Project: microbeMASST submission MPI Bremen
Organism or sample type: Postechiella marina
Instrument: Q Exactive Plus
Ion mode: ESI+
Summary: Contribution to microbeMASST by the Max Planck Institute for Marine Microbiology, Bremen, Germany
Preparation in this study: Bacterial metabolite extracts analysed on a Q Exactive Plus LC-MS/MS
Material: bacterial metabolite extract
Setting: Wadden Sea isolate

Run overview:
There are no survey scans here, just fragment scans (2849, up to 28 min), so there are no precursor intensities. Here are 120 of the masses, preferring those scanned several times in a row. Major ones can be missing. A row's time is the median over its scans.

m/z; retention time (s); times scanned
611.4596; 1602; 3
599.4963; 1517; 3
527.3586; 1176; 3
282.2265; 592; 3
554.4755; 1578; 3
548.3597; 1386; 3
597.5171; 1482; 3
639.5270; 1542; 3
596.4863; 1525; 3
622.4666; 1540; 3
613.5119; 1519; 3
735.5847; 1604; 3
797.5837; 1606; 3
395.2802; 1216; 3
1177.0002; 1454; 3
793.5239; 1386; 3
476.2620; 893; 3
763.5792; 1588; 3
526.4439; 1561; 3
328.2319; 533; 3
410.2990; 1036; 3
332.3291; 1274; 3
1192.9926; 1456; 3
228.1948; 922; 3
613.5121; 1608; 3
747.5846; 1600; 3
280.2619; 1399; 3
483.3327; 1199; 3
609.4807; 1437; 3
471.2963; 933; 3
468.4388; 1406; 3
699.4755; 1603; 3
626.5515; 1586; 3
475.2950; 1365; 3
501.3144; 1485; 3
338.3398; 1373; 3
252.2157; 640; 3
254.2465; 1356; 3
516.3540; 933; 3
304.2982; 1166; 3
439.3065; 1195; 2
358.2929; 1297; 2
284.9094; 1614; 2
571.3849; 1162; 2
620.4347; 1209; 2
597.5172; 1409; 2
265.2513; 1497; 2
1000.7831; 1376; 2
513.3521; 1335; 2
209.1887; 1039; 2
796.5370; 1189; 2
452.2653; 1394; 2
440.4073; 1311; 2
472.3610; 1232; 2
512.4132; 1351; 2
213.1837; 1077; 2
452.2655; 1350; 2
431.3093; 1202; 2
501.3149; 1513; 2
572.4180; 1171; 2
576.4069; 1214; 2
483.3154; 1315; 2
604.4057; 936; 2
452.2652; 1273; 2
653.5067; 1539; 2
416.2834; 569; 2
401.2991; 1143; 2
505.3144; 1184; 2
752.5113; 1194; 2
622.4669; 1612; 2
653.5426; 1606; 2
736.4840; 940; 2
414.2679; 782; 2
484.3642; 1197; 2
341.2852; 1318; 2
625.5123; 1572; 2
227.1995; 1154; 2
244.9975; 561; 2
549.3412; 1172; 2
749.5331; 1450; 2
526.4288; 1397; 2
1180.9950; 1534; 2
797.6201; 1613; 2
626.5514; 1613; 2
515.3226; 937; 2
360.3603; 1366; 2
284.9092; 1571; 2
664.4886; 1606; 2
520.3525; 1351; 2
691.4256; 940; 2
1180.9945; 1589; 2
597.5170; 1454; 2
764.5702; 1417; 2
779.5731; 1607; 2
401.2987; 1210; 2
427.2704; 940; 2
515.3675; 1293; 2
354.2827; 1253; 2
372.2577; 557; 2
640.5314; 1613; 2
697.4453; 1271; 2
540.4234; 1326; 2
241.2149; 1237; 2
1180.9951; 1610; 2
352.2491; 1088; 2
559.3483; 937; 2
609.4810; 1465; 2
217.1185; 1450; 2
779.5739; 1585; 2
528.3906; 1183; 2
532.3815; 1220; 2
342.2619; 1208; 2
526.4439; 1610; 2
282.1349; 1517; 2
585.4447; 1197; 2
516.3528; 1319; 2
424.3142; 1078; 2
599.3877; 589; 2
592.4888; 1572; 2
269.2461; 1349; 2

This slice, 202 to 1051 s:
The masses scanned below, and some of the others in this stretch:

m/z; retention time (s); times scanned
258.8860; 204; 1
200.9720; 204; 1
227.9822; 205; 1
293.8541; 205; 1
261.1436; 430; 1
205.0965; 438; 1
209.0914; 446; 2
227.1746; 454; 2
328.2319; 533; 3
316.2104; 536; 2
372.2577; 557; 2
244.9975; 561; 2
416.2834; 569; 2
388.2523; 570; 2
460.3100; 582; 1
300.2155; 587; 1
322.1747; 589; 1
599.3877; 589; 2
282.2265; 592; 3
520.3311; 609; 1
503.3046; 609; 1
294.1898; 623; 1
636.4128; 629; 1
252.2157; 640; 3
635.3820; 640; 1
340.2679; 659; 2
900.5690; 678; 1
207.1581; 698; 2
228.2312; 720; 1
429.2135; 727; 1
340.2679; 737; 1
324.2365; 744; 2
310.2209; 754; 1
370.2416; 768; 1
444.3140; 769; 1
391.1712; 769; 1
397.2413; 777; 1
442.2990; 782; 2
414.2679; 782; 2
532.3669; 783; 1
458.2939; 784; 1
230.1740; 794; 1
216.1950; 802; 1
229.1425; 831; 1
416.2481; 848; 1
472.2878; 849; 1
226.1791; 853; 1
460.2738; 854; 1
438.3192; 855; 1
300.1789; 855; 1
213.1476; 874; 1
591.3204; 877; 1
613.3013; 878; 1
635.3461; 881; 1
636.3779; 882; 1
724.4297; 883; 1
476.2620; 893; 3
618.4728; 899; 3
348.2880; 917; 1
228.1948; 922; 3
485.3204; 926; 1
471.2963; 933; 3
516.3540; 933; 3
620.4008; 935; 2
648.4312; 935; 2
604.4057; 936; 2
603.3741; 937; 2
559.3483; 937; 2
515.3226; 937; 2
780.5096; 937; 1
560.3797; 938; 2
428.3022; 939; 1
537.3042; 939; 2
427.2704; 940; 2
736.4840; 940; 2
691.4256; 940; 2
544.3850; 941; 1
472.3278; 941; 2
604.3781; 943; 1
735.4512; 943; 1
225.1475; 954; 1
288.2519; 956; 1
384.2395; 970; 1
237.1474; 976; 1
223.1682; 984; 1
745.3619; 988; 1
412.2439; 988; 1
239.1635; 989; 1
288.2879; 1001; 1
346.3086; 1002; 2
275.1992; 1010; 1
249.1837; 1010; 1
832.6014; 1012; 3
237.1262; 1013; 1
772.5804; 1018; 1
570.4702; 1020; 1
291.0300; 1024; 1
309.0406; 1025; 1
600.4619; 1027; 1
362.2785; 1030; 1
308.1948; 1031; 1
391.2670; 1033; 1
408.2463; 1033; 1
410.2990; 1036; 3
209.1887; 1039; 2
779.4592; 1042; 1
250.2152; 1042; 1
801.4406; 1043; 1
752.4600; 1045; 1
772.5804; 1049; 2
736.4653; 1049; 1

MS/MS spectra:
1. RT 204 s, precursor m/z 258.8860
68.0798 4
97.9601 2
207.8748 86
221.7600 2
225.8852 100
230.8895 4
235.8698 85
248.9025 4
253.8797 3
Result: Reads as iron adduct ion (Fe2C4H5NO5+). Confidence 0.76.

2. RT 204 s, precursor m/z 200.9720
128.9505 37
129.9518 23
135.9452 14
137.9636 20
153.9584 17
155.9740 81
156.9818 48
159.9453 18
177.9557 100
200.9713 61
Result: Reads as inorganic or metal-containing ion. Confidence 0.80.

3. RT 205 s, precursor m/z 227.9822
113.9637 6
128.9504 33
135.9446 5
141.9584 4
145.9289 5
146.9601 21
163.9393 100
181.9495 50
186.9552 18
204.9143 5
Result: Reads as inorganic or metal-containing ion. Confidence 0.80.

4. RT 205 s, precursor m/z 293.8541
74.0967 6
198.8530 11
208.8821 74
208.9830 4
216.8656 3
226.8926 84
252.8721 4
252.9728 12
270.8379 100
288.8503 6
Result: Reads as inorganic or metal-containing ion. Confidence 0.80.

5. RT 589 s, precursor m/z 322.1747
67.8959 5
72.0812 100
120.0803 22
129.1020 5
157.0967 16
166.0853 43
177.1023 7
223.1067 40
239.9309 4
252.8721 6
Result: [M+H]+ of C16H23N3O4; a weak lead is Val-Gly-Phe, CC(C)C(N)C(=O)NCC(=O)NC(Cc1ccccc1)C(=O)O or something close to it. Confidence 0.64.
Peak formulas, by exact mass:
m/z 223.1067 C11H15N2O3+ loss of C5H9NO
m/z 177.1023 C10H13N2O+
m/z 166.0853 C9H12NO2+
m/z 157.0967 C7H13N2O2+
m/z 129.1020 C6H13N2O+
m/z 120.0803 C8H10N+
m/z 72.0812 C4H10N+

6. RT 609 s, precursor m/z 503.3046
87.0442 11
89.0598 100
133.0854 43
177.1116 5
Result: Likely undecaethylene glycol, OCCOCCOCCOCCOCCOCCOCCOCCOCCOCCOCCO (C22H46O12, [M+H]+). Confidence 0.86. Class: Organooxygen compounds.
Candidates for C22H46O12 [M+H]+, with the chance of each:
undecaethylene glycol, OCCOCCOCCOCCOCCOCCOCCOCCOCCOCCOCCO, p=86%
something else, p=14%
Peak formulas, by exact mass:
m/z 177.1116 C8H17O4+ from *CCOCCOCCOCCO
m/z 133.0854 C6H13O3+ from *CCOCCOCCO
m/z 89.0598 C4H9O2+ from *CCOCCO
m/z 87.0442 C4H7O2+

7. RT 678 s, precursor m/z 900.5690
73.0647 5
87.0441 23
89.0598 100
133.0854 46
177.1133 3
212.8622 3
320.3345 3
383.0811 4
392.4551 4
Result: Tentative composition C40H86NO20+. Confidence 0.51.
Peak formulas, by exact mass:
m/z 383.0811 C13H19O13+
m/z 133.0854 C6H13O3+
m/z 89.0598 C4H9O2+
m/z 87.0441 C4H7O2+
m/z 73.0647 C4H9O+

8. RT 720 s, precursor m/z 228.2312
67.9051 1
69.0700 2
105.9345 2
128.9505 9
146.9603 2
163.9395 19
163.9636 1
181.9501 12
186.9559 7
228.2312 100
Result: Reads as inorganic or metal-containing ion. Confidence 0.80.

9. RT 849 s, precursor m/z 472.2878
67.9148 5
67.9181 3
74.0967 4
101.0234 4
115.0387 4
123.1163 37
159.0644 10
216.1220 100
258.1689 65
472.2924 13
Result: Formula candidates: C24H42NO8+ 0.87. Assuming C24H42NO8+: peaks explained: 258.1689 C13H24NO4+, 216.1220 C10H18NO4+, 159.0644 C7H11O4+, 123.1163 C9H15+, 101.0234 C4H5O3+.

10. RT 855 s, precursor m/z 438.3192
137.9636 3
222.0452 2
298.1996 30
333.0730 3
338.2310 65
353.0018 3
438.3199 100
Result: Formula candidates: C25H44NO5+ 0.74. Assuming C25H44NO5+: peaks explained: 338.2310 C19H32NO4+, 298.1996 C16H28NO4+.

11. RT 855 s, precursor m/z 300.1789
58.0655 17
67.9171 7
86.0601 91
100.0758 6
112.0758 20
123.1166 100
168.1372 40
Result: Ion formula C15H26NO5+; adduct and structure open. This scan alone may not settle the call. Confidence 0.91.
Peak formulas, by exact mass:
m/z 168.1372 C10H18NO+
m/z 123.1166 C9H15+
m/z 112.0758 C6H10NO+
m/z 100.0758 C5H10NO+
m/z 86.0601 C4H8NO+
m/z 58.0655 C3H8N+

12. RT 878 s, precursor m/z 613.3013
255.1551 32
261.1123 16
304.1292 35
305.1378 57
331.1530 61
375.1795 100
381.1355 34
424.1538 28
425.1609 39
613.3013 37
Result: Not annotated.

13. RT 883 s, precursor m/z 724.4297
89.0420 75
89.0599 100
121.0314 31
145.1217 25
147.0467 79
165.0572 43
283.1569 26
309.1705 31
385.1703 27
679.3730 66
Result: Mass differences fit C2H7N to 679.3730. Low-mass fragments fit 89.0599 C4H9O2+. Often a marker: 89.0599 (polyethylene glycol unit); isomers are possible.

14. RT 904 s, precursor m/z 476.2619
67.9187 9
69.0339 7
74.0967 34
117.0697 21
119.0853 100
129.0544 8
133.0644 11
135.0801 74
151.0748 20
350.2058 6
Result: Formula candidates: C26H38NO7+ 0.77. Assuming C26H38NO7+: fragments: 151.0748 C9H11O2+, 135.0801 C9H11O+, 133.0644 C9H9O+, 129.0544 C6H9O3+, 119.0853 C9H11+, 117.0697 C9H9+, 69.0339 C4H5O+.

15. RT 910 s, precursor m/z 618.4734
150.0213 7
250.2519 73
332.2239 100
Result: [M+H]+ of C34H67NO6S; a weak lead is Flavocristamide A, CC(C)CCCCCCCCCC=CC(O)C(CS(=O)(=O)O)NC(=O)CC(O)CCCCCCCCCCCC(C)C or something close to it. Confidence 0.52.
Candidates for C34H67NO6S [M+H]+, with the chance of each:
Flavocristamide A, CC(C)CCCCCCCCCC=CC(O)C(CS(=O)(=O)O)NC(=O)CC(O)CCCCCCCCCCCC(C)C, p=33%
CCCCCCCCCCCCC=CC(O)C(CS(=O)(=O)O)NC(=O)C(O)CCCCCCCCCCCCCCC, p=5%
something else, p=62%
Peak formulas, by exact mass:
m/z 332.2239 C17H34NO3S+
m/z 250.2519 C17H32N+
m/z 150.0213 C4H8NO3S+

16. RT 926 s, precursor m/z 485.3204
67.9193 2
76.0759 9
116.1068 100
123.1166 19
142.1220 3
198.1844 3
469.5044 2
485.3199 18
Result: Tentative composition C25H45N2O7+. Confidence 0.76.
Peak formulas, by exact mass:
m/z 485.3199 C25H45N2O7+ precursor
m/z 123.1166 C9H15+
m/z 116.1068 C6H14NO+
m/z 76.0759 C3H10NO+

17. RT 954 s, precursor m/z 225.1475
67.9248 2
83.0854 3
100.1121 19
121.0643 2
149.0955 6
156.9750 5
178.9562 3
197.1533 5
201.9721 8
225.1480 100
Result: Likely formula C13H20O3 ([M+H]+, ion C13H21O3+).

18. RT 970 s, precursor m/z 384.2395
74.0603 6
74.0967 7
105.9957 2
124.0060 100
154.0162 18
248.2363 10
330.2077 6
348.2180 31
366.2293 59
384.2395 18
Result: Mass differences fit H2O to 366.2293. Low-mass fragments fit 74.0967 C4H12N+, 74.0603 C3H8NO+.

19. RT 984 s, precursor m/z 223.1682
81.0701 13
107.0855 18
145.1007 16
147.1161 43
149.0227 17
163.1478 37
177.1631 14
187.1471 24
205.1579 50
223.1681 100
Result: Ion formula C14H23O2+; adduct and structure open. Confidence 1.00.
Peak formulas, by exact mass:
m/z 223.1681 C14H23O2+ precursor
m/z 205.1579 C14H21O+ loss of H2O
m/z 187.1471 C14H19+ loss of 2 H2O
m/z 177.1631 C13H21+ loss of CH2O2
m/z 163.1478 C12H19+ loss of C2H4O2
m/z 147.1161 C11H15+ loss of C3H8O2
m/z 145.1007 C11H13+
m/z 107.0855 C8H11+
m/z 81.0701 C6H9+

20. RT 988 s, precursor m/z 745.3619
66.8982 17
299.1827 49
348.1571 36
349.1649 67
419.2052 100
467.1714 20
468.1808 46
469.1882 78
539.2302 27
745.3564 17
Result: Formula C39H46F2N8O5 ([M+H]+), rings plus double bonds: 20. No structure assigned.
Peak formulas, by exact mass:
m/z 745.3564 C39H47F2N8O5+ precursor
m/z 349.1649 C20H21N4O2+

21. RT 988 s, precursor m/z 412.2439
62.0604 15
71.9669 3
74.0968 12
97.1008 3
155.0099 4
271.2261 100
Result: [M+H]+ of LPE 13:0, C18H38NO7P (rule-based lipid annotation).
Peak formulas, by exact mass:
m/z 271.2261 C16H31O3+
m/z 74.0968 C4H12N+
m/z 62.0604 C2H8NO+

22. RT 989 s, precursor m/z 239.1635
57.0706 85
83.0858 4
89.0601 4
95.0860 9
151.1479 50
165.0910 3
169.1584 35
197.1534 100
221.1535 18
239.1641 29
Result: Ion formula C14H23O3+; adduct and structure open. Confidence 1.00.
Peak formulas, by exact mass:
m/z 239.1641 C14H23O3+ precursor
m/z 221.1535 C14H21O2+ loss of H2O
m/z 197.1534 C12H21O2+ loss of C2H2O
m/z 169.1584 C11H21O+ loss of C3H2O2
m/z 151.1479 C11H19+ loss of C3H4O3
m/z 95.0860 C7H11+
m/z 57.0706 C4H9+

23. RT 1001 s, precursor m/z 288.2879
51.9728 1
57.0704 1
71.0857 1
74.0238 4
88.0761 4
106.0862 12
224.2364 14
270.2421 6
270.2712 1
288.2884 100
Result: Ion formula C17H38NO2+; adduct and structure open. Confidence 1.00.
Peak formulas, by exact mass:
m/z 288.2884 C17H38NO2+ precursor
m/z 224.2364 C15H30N+
m/z 71.0857 C5H11+
m/z 57.0704 C4H9+

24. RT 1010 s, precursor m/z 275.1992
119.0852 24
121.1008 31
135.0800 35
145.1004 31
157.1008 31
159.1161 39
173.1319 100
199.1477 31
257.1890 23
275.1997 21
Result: Ion formula C18H27O2+; adduct and structure open. Confidence 1.00. Class: Prenol lipids.
Peak formulas, by exact mass:
m/z 275.1997 C18H27O2+ precursor
m/z 257.1890 C18H25O+ loss of H2O
m/z 199.1477 C15H19+ loss of C3H8O2
m/z 173.1319 C13H17+
m/z 159.1161 C12H15+
m/z 157.1008 C12H13+
m/z 145.1004 C11H13+
m/z 135.0800 C9H11O+
m/z 121.1008 C9H13+
m/z 119.0852 C9H11+

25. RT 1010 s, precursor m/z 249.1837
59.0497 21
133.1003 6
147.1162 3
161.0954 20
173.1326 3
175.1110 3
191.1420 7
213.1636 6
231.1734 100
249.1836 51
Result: Likely formula C16H24O2 ([M+H]+, ion C16H25O2+). Confidence 0.96.
Candidates for C16H24O2 [M+H]+, with the chance of each:
CC1=C2CC3CC(CO)C(C)C2(CC1=O)C3(C)C, p=13%
CCCC1CCC2=C(CCC3(C)C2=CCC3O)O1, p=8%
CC1(C)CCCC2(C)C1=CC(=O)C1(C)OCCC21, p=4%
something else, p=75%
Peak formulas, by exact mass:
m/z 249.1836 C16H25O2+ precursor
m/z 231.1734 C16H23O+ loss of H2O
m/z 213.1636 C16H21+ loss of 2 H2O
m/z 191.1420 C13H19O+ loss of C3H6O
m/z 161.0954 C11H13O+ loss of C5H12O
m/z 133.1003 C10H13+
m/z 59.0497 C3H7O+

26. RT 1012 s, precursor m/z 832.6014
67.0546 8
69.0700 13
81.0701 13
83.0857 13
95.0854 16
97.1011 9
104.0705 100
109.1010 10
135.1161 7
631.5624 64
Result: Low-mass fragments fit 135.1161 C10H15+, 109.1010 C8H13+, 104.0705 C4H10NO2+, 97.1011 C7H13+, 95.0854 C7H11+, 83.0857 C6H11+, 81.0701 C6H9+, 69.0700 C5H9+, 67.0546 C5H7+.

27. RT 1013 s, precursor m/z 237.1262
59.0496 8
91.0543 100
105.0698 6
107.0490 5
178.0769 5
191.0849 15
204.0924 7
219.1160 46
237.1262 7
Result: Ion formula C17H17O+; adduct and structure open. Confidence 1.00.
Peak formulas, by exact mass:
m/z 237.1262 C17H17O+ precursor
m/z 219.1160 C17H15+ loss of H2O
m/z 191.0849 C15H11+ loss of C2H6O
m/z 107.0490 C7H7O+
m/z 105.0698 C8H9+
m/z 91.0543 C7H7+
m/z 59.0496 C3H7O+

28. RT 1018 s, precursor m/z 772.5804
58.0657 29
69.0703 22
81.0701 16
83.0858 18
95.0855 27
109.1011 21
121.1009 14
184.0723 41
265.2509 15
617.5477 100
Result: [M+H]+ of PE 38:2, C43H82NO8P. Confidence 0.95.
Peak formulas, by exact mass:
m/z 617.5477 C40H73O4+
m/z 184.0723 C5H15NO4P+
m/z 121.1009 C9H13+
m/z 109.1011 C8H13+
m/z 95.0855 C7H11+
m/z 83.0858 C6H11+
m/z 81.0701 C6H9+
m/z 69.0703 C5H9+
m/z 58.0657 C3H8N+

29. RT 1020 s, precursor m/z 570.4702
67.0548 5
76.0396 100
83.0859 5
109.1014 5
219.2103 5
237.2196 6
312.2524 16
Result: Ion formula C33H64NO6+; adduct and structure open. Confidence 0.94.
Peak formulas, by exact mass:
m/z 312.2524 C18H34NO3+
m/z 219.2103 C16H27+
m/z 109.1014 C8H13+
m/z 83.0859 C6H11+
m/z 76.0396 C2H6NO2+
m/z 67.0548 C5H7+

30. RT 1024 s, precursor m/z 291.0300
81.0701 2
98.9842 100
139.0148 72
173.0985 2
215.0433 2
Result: Formula candidates: C8H12NaO10+ 0.09.

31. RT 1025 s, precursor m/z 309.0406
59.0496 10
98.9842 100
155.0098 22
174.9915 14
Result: Tentative composition C9H20Cl2O5P+.

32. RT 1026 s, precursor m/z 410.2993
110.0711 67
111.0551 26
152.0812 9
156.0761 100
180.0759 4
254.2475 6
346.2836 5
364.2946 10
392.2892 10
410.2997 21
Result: Level 3: related to the [M+H]+ ion of 3-hydroxytetradecanoyl histidine, CCCCCCCCCCCC(O)CC(=O)NC(Cc1c[nH]cn1)C(=O)O, with +C2H4 (+28.0313 Da). Formula C22H39N3O4, [M+H]+. Likely change: C2H4 more (chain two carbons longer, or two methyls).
Peak formulas, by exact mass:
m/z 410.2997 C22H40N3O4+ precursor
m/z 392.2892 C22H38N3O3+ loss of H2O
m/z 364.2946 C21H38N3O2+ loss of CH2O2
m/z 346.2836 C21H36N3O+ loss of CH2O2 + H2O
m/z 254.2475 C16H32NO+
m/z 180.0759 C8H10N3O2+
m/z 156.0761 C6H10N3O2+
m/z 152.0812 C7H10N3O+
m/z 111.0551 C5H7N2O+
m/z 110.0711 C5H8N3+

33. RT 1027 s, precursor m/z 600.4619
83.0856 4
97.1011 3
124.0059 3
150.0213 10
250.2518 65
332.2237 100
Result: Ion formula C34H66NO5S+; adduct and structure open. Confidence 0.91.
Candidates, with the chance of each:
Flavocristamide A, CC(C)CCCCCCCCCC=CC(O)C(CS(=O)(=O)O)NC(=O)CC(O)CCCCCCCCCCCC(C)C as [M+H-H2O]+, p=19%
CCCCCCCC=CCCCCCCCC(=O)NC(CS(=O)(=O)O)C(O)C=CCCCCCCCCCCCC as [M+H]+, p=5%
something else, p=76%
Peak formulas, by exact mass:
m/z 332.2237 C17H34NO3S+
m/z 250.2518 C17H32N+
m/z 150.0213 C4H8NO3S+

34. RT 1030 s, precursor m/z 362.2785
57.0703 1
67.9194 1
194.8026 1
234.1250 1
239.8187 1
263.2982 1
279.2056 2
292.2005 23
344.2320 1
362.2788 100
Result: Formula candidates: C21H36N3O2+ 0.59. If right, neutral C21H35N3O2, [M+H]+. Assuming C21H36N3O2+: assigned ions: 292.2005 C16H26N3O2+, 279.2056 C16H27N2O2+, 57.0703 C4H9+.

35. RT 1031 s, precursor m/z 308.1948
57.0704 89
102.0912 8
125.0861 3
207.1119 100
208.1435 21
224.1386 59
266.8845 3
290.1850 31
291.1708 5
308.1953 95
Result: Ion formula C16H26N3O3+; adduct and structure open. Confidence 1.00.
Peak formulas, by exact mass:
m/z 308.1953 C16H26N3O3+ precursor
m/z 291.1708 C16H23N2O3+ loss of NH3
m/z 290.1850 C16H24N3O2+ loss of H2O
m/z 224.1386 C11H18N3O2+ loss of C5H8O
m/z 208.1435 C11H18N3O+
m/z 207.1119 C11H15N2O2+
m/z 102.0912 C5H12NO+
m/z 57.0704 C4H9+

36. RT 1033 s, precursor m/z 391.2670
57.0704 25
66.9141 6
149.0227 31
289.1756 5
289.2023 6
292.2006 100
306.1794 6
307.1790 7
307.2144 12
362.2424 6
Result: Formula candidates: C21H35N4O3+ 0.72. If right, neutral C21H34N4O3, [M+H]+. Assuming C21H35N4O3+: fragments: 362.2424 C20H32N3O3+, 306.1794 C16H24N3O3+, 292.2006 C16H26N3O2+, 289.2023 C16H25N4O+, 149.0227 C8H5O3+, 57.0704 C4H9+.

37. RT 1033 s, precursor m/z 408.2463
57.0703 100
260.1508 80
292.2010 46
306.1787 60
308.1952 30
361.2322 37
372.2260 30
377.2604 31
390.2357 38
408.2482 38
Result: Mass differences fit 2 H2O to 372.2260. Low-mass fragments fit 57.0703 C4H9+.

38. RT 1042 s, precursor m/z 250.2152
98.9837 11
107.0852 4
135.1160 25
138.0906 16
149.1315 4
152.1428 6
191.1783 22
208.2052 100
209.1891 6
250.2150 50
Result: Ion formula C16H28NO+; adduct and structure open. Confidence 0.99.
Peak formulas, by exact mass:
m/z 250.2150 C16H28NO+ precursor
m/z 209.1891 C14H25O+ loss of C2H3N
m/z 208.2052 C14H26N+ loss of C2H2O
m/z 191.1783 C14H23+ loss of C2H5NO
m/z 152.1428 C10H18N+ loss of C6H10O
m/z 138.0906 C8H12NO+
m/z 135.1160 C10H15+
m/z 107.0852 C8H11+

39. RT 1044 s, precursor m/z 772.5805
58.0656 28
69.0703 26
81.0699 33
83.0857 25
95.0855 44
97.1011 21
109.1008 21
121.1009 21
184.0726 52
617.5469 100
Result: Ion formula C43H83NO8P+; adduct and structure open. Confidence 0.99.
Peak formulas, by exact mass:
m/z 617.5469 C40H73O4+
m/z 184.0726 C5H15NO4P+
m/z 121.1009 C9H13+
m/z 109.1008 C8H13+
m/z 97.1011 C7H13+
m/z 95.0855 C7H11+
m/z 83.0857 C6H11+
m/z 81.0699 C6H9+
m/z 69.0703 C5H9+
m/z 58.0656 C3H8N+

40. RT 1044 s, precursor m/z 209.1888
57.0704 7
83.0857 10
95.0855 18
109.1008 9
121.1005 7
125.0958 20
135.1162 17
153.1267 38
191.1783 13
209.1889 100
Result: Ion formula C14H25O+; adduct and structure open. Confidence 1.00.
Peak formulas, by exact mass:
m/z 209.1889 C14H25O+ precursor
m/z 191.1783 C14H23+ loss of H2O
m/z 153.1267 C10H17O+ loss of C4H8
m/z 135.1162 C10H15+ loss of C4H10O
m/z 125.0958 C8H13O+ loss of C6H12
m/z 121.1005 C9H13+ loss of C5H12O
m/z 109.1008 C8H13+
m/z 95.0855 C7H11+
m/z 83.0857 C6H11+
m/z 57.0704 C4H9+

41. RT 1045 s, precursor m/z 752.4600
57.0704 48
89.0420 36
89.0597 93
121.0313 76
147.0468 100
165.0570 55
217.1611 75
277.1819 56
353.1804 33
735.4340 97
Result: Mass differences fit NH3 to 735.4340. Low-mass fragments fit 89.0597 C4H9O2+, 57.0704 C4H9+. Often a marker: 89.0597 (polyethylene glycol unit); isomers are possible. Formula candidates: C37H70NO12S+ 0.08.

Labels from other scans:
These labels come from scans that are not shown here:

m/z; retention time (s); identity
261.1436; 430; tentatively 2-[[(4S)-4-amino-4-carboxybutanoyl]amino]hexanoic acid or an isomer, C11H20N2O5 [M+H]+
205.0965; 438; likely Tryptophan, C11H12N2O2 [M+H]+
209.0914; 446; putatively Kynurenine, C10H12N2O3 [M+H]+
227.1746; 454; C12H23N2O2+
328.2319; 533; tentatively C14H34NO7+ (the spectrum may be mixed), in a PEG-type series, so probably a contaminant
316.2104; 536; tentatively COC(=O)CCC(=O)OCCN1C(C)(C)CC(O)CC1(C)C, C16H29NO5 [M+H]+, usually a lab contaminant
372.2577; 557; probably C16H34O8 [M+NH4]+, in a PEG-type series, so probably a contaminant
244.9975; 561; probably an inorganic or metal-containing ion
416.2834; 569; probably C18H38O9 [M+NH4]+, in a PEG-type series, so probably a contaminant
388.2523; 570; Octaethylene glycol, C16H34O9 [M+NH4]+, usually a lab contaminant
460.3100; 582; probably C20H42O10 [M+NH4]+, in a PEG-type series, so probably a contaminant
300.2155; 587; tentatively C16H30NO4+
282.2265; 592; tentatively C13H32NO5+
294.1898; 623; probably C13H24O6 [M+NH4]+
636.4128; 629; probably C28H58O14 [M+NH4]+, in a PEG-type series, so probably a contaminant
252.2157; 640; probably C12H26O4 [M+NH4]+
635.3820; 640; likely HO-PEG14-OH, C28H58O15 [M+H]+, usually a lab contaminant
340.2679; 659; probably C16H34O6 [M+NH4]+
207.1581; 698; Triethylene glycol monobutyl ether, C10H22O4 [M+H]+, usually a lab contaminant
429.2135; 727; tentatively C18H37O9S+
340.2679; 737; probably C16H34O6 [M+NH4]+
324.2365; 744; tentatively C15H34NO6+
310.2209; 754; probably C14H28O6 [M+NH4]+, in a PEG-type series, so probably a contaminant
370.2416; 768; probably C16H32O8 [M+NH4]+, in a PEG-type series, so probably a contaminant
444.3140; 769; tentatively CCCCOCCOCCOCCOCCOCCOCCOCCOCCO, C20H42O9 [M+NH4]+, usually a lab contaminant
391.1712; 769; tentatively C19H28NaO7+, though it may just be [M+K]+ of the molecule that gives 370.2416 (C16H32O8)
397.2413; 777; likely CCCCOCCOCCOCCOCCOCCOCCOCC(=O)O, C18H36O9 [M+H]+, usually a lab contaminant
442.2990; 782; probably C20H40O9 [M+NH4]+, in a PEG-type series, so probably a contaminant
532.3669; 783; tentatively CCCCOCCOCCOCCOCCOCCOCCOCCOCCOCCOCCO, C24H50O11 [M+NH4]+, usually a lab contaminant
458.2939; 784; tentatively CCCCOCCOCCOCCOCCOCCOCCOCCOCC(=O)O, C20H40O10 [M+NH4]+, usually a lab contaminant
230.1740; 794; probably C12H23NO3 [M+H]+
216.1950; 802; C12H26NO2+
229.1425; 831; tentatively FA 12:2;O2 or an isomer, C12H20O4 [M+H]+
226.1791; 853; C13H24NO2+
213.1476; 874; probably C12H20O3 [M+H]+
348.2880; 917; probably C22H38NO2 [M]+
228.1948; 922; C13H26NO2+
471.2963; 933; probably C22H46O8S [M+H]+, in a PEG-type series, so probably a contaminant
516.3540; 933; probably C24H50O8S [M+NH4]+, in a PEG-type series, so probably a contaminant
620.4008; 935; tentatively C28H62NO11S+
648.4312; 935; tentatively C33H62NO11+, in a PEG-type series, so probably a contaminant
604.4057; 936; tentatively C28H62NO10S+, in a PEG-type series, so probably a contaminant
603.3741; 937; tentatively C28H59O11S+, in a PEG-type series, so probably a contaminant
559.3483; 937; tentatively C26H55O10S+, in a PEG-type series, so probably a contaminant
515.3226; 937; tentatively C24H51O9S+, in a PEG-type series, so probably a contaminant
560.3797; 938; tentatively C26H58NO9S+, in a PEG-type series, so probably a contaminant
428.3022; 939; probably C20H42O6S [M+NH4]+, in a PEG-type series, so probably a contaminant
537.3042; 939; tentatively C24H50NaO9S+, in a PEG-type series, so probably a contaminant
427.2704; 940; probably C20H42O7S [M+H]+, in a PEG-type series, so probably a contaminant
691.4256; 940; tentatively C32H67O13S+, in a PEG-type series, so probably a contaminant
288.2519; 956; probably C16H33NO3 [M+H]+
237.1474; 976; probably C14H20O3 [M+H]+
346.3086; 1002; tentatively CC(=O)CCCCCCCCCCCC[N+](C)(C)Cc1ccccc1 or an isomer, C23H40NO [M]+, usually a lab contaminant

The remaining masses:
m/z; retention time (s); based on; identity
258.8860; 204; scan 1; probably an iron adduct ion
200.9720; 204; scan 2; probably an inorganic or metal-containing ion
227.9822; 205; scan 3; probably an inorganic or metal-containing ion
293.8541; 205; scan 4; probably an inorganic or metal-containing ion
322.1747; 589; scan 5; tentatively Val-Gly-Phe or an isomer, C16H23N3O4 [M+H]+
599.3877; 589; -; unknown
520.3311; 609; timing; probably [M+NH4]+ of the molecule that gives 503.3046 (likely undecaethylene glycol), usually a lab contaminant
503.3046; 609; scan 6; likely undecaethylene glycol, C22H46O12 [M+H]+, usually a lab contaminant
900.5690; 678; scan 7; tentatively C40H86NO20+, in a PEG-type series, so probably a contaminant
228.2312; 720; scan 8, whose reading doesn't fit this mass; unknown
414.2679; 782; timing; probably [M+NH4]+ of the molecule that gives 397.2413 (likely CCCCOCCOCCOCCOCCOCCOCCOCC(=O)O), usually a lab contaminant
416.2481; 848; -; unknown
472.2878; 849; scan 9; unknown
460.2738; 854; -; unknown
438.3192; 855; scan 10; unknown
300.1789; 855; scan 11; probably C15H26NO5+
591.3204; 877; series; likely an ethoxylated polymer, one of a series with steps of C2H4O
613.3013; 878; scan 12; unknown
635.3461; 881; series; likely an ethoxylated polymer, one of a series with steps of C2H4O
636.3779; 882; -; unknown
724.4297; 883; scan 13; unknown
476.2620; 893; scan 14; unknown
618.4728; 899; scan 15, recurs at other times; tentatively Flavocristamide A or an isomer, C34H67NO6S [M+H]+ (perhaps background, or a peak's tail)
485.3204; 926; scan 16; tentatively C25H45N2O7+
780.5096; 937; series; likely an ethoxylated polymer, one of a series with steps of C2H4O
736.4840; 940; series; likely an ethoxylated polymer, one of a series with steps of C2H4O
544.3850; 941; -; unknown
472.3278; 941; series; likely an ethoxylated polymer, one of a series with steps of C2H4O
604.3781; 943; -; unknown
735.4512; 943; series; likely an ethoxylated polymer, one of a series with steps of C2H4O
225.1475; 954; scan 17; probably C13H20O3 [M+H]+
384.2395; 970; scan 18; unknown
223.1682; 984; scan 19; C14H23O2+
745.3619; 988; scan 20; probably C39H46F2N8O5 [M+H]+
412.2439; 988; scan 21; LPE 13:0, C18H38NO7P [M+H]+
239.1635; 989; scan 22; C14H23O3+
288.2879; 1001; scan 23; C17H38NO2+
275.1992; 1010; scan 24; C18H27O2+
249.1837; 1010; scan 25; probably C16H24O2 [M+H]+
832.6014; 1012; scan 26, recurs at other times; unknown (perhaps background, or a peak's tail)
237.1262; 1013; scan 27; C17H17O+
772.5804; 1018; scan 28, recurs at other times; PE 38:2, C43H82NO8P [M+H]+ (perhaps background, or a peak's tail)
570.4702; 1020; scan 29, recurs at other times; C33H64NO6+ (perhaps background, or a peak's tail)
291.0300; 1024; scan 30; unknown
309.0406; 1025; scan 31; tentatively C9H20Cl2O5P+
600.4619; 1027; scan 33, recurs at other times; C34H66NO5S+ (perhaps background, or a peak's tail)
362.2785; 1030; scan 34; unknown
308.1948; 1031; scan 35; C16H26N3O3+
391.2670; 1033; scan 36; unknown
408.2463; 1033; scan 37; unknown
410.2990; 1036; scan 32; probably C22H39N3O4 [M+H]+
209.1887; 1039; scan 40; C14H25O+
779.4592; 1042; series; likely an ethoxylated polymer, one of a series with steps of C2H4O
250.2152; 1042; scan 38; C16H28NO+
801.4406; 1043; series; likely an ethoxylated polymer, one of a series with steps of C2H4O
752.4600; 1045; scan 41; unknown
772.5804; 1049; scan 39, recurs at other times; C43H83NO8P+ (perhaps background, or a peak's tail)
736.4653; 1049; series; likely an ethoxylated polymer, one of a series with steps of C2H4O

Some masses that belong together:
- At 609 s, 2 masses probably come from one molecule, likely undecaethylene glycol (C22H46O12), usually a lab contaminant: 503.3046 [M+H]+ and 520.3311 [M+NH4]+.
- At 777 s, 2 masses probably come from one molecule, likely CCCCOCCOCCOCCOCCOCCOCCOCC(=O)O (C18H36O9), usually a lab contaminant: 397.2413 [M+H]+ and 414.2679 [M+NH4]+.